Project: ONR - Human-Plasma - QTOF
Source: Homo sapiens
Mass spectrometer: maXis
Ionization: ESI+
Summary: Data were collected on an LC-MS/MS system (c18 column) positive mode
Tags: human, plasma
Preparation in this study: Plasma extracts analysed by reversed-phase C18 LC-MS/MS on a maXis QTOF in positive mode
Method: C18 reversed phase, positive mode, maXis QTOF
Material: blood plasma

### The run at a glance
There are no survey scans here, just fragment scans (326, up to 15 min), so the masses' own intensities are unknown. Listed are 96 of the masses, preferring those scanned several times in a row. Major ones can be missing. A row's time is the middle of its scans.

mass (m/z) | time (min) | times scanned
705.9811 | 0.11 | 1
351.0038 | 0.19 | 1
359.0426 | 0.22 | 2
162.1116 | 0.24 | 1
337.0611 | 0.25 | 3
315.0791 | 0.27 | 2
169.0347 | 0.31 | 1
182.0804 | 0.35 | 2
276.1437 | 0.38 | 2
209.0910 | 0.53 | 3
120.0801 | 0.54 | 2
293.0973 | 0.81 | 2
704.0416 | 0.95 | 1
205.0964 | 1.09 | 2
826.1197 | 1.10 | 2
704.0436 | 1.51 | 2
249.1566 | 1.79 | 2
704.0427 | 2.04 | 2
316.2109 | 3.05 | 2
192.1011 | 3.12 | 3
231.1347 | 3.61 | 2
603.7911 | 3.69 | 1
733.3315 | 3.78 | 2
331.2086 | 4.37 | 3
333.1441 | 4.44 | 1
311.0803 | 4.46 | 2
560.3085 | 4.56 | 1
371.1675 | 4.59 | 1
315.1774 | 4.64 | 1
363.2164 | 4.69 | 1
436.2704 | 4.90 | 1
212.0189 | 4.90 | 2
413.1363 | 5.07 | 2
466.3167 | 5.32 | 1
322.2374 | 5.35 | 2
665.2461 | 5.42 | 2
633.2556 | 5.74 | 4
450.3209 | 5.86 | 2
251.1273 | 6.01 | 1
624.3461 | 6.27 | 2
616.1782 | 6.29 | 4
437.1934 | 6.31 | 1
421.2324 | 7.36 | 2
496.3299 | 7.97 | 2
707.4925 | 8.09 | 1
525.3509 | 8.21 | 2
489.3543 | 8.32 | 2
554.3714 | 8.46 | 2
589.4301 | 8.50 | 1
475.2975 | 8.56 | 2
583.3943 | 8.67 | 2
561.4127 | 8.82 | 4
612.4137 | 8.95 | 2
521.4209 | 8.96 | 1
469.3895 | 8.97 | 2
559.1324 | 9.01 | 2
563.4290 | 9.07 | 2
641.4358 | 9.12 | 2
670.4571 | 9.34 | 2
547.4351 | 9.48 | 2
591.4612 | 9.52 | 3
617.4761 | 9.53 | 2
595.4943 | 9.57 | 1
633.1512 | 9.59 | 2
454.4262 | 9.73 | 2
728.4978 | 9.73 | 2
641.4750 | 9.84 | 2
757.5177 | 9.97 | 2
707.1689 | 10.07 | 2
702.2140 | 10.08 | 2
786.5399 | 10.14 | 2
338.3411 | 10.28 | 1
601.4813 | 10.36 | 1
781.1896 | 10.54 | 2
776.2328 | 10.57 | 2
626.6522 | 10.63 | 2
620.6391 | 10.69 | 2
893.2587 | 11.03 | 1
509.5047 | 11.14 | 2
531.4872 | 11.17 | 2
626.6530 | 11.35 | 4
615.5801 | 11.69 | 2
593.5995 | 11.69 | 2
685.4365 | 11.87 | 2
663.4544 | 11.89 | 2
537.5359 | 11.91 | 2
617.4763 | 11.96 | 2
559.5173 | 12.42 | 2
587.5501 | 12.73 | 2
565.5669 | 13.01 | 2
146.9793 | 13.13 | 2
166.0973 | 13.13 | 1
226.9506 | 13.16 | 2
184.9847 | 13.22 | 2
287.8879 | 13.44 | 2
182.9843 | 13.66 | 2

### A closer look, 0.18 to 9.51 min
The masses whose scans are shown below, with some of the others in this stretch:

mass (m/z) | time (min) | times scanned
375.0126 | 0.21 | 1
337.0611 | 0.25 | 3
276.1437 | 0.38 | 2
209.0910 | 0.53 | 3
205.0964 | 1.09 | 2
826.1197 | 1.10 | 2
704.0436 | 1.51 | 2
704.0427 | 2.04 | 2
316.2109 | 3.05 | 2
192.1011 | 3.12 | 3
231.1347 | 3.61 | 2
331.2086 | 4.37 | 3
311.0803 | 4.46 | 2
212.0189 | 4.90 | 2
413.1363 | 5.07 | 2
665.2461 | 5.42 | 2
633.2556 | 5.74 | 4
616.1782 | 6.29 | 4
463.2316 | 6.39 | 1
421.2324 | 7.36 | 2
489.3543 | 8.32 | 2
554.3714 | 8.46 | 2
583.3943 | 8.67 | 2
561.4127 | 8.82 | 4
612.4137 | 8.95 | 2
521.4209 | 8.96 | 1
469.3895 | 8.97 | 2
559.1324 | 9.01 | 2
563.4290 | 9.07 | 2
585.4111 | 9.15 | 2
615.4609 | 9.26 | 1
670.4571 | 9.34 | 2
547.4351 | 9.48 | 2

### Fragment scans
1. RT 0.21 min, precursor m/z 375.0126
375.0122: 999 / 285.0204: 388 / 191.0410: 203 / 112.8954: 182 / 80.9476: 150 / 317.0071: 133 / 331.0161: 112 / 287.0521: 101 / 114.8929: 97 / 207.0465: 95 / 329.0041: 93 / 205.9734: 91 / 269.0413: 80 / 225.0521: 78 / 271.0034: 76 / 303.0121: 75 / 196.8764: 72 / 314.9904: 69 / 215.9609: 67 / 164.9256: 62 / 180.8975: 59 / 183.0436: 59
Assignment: Losses from the precursor: CH2O2 to 329.0041, C2H4O2 to 314.9904. No confident formula. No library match.

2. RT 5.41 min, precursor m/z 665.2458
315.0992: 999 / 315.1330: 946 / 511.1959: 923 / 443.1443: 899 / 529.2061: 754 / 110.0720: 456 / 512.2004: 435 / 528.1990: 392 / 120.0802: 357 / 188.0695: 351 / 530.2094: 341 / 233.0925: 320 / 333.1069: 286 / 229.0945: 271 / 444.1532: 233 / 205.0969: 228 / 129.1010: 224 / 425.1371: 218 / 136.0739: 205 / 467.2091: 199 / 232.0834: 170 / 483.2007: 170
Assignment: No confident formula. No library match.

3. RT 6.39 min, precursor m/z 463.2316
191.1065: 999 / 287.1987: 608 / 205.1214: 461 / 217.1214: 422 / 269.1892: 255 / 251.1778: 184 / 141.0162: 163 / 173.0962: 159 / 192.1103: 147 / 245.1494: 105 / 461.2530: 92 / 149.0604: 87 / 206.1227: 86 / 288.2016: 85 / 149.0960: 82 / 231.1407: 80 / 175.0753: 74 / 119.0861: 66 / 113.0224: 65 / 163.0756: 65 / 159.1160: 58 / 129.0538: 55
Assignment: Ion formula probably C25H35O8+.
Peaks: m/z 287.1987 C19H27O2+ loss of C6H8O6; m/z 269.1892 C19H25O+ loss of C6H10O7; m/z 251.1778 C19H23+; m/z 217.1214 C14H17O2+; m/z 205.1214 C13H17O2+; m/z 191.1065 C12H15O2+; m/z 175.0753 C11H11O2+; m/z 173.0962 C12H13O+; m/z 163.0756 C10H11O2+; m/z 159.1160 C12H15+; m/z 149.0960 C10H13O+; m/z 149.0604 C9H9O2+; m/z 141.0162 C6H5O4+; m/z 129.0538 C6H9O3+; m/z 119.0861 C9H11+; m/z 113.0224 C5H5O3+

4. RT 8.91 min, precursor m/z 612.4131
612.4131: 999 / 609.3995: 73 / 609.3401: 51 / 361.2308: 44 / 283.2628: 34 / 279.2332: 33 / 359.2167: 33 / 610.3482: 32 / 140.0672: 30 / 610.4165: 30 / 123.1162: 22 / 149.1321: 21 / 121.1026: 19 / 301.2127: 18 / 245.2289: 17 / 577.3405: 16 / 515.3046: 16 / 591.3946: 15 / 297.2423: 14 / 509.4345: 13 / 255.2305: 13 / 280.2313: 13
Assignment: Fragments with one fitting formula: 149.1321 C11H17+. No confident formula. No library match.

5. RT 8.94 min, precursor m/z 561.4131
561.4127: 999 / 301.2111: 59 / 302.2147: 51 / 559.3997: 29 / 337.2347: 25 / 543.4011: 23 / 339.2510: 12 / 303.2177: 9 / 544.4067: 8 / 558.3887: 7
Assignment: Ion formula probably C34H57O6+. This scan alone may not settle the call.

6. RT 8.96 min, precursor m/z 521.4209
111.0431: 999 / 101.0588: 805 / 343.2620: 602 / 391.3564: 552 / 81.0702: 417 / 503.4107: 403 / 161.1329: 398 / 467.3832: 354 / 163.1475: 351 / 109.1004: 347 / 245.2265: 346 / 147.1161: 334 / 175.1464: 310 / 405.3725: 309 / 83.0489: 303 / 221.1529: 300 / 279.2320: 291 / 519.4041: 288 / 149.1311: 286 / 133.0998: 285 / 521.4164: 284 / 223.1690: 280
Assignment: Ion formula probably C32H57O5+. This scan alone may not settle the call.
Peaks: m/z 521.4164 precursor; m/z 503.4107 C32H55O4+ loss of H2O; m/z 467.3832 C32H51O2+ loss of 3 H2O; m/z 405.3725 C27H49O2+ loss of C5H8O3; m/z 391.3564 C26H47O2+ loss of C6H10O3; m/z 279.2320 C18H31O2+; m/z 245.2265 C18H29+; m/z 223.1690 C14H23O2+; m/z 221.1529 C14H21O2+; m/z 175.1464 C13H19+; m/z 163.1475 C12H19+; m/z 161.1329 C12H17+; m/z 149.1311 C11H17+; m/z 147.1161 C11H15+; m/z 133.0998 C10H13+; m/z 111.0431 C6H7O2+; m/z 109.1004 C8H13+; m/z 101.0588 C5H9O2+; m/z 83.0489 C5H7O+; m/z 81.0702 C6H9+

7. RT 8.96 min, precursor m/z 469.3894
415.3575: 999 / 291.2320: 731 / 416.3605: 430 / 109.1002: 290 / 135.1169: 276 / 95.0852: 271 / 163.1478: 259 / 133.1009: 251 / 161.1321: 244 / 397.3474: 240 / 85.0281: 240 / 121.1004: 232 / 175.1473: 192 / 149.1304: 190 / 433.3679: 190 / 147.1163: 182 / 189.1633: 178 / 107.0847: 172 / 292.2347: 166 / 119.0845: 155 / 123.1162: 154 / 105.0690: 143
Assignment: Ion formula probably C28H53O5+. This scan alone may not settle the call.
Peaks: m/z 433.3679 C28H49O3+ loss of 2 H2O; m/z 415.3575 C28H47O2+ loss of 3 H2O; m/z 397.3474 C28H45O+; m/z 189.1633 C14H21+; m/z 175.1473 C13H19+; m/z 163.1478 C12H19+; m/z 161.1321 C12H17+; m/z 149.1304 C11H17+; m/z 147.1163 C11H15+; m/z 135.1169 C10H15+; m/z 133.1009 C10H13+; m/z 123.1162 C9H15+; m/z 121.1004 C9H13+; m/z 119.0845 C9H11+; m/z 109.1002 C8H13+; m/z 107.0847 C8H11+; m/z 105.0690 C8H9+; m/z 95.0852 C7H11+; m/z 85.0281 C4H5O2+
Ranked candidates for C28H52O5 [M+H]+: CC(CCCC(C)(O)CCCC(C)C(=O)O)CCCC1(C)CCC2CC(O)C(C)C(C)C2O1 0.10; other 0.90

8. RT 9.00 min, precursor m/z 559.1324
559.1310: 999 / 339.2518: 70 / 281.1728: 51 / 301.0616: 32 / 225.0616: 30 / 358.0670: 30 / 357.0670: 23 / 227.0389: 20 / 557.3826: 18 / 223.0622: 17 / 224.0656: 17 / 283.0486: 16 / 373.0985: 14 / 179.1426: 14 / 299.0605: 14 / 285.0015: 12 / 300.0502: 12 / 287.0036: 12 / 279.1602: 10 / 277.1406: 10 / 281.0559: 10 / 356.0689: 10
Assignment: Reads as siloxane background ion. This scan alone may not settle the call.

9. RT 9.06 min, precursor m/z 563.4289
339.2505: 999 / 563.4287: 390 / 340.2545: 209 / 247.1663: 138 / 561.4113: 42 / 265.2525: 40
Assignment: Ion formula probably C32H60NaO6+.
Peaks: m/z 563.4287 precursor; m/z 265.2525 C18H33O+

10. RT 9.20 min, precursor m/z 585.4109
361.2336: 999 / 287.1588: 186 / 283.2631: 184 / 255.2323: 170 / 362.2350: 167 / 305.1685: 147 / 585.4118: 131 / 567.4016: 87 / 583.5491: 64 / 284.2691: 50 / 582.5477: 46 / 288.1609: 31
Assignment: Formula candidates: C31H57N2O8+ 0.75. The first would be C31H56N2O8 as [M+H]+. Assuming C31H57N2O8+: assigned product ions: 567.4016 C31H55N2O7+, 361.2336 C17H33N2O6+, 305.1685 C13H25N2O6+, 287.1588 C13H23N2O5+, 283.2631 C18H35O2+, 255.2323 C16H31O2+. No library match.

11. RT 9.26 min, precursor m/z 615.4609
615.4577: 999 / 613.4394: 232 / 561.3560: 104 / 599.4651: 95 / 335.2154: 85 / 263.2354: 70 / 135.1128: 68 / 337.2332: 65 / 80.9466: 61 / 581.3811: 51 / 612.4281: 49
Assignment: Ion formula probably C36H64NaO6+. This scan alone may not settle the call.

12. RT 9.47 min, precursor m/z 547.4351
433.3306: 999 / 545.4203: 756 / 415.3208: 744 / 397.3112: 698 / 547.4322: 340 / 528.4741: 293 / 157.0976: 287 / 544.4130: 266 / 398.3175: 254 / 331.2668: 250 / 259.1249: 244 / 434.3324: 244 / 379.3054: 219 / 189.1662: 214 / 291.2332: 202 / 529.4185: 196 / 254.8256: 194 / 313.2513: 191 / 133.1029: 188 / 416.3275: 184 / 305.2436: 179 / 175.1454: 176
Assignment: Ion formula probably C34H59O5+.

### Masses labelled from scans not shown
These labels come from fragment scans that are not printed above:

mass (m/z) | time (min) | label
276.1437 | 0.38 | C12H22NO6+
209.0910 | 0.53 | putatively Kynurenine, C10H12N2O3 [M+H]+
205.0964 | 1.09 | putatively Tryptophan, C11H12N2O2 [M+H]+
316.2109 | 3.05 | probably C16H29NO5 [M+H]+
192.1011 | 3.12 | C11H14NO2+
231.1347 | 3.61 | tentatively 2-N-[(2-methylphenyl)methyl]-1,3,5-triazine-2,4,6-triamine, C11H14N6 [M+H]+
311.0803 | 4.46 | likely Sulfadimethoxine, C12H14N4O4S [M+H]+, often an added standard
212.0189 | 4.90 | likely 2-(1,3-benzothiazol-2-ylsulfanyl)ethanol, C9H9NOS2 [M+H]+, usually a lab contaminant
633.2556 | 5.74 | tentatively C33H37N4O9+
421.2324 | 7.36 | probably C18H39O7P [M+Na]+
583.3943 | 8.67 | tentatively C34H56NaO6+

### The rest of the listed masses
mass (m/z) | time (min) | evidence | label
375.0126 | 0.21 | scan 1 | unknown
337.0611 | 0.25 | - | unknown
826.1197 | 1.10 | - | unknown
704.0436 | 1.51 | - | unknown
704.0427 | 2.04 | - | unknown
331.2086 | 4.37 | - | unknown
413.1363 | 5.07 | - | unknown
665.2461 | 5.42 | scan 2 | unknown
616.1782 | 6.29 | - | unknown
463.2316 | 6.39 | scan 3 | tentatively C25H35O8+
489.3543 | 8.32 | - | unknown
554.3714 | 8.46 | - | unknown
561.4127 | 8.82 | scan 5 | tentatively C34H57O6+
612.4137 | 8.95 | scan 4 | unknown
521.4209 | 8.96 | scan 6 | tentatively C32H57O5+
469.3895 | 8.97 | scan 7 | tentatively C28H53O5+
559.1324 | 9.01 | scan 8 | probably a siloxane background ion
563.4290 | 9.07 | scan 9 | tentatively C32H60NaO6+
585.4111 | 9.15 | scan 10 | unknown
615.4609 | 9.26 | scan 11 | tentatively C36H64NaO6+
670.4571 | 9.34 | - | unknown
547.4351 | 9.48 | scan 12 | tentatively C34H59O5+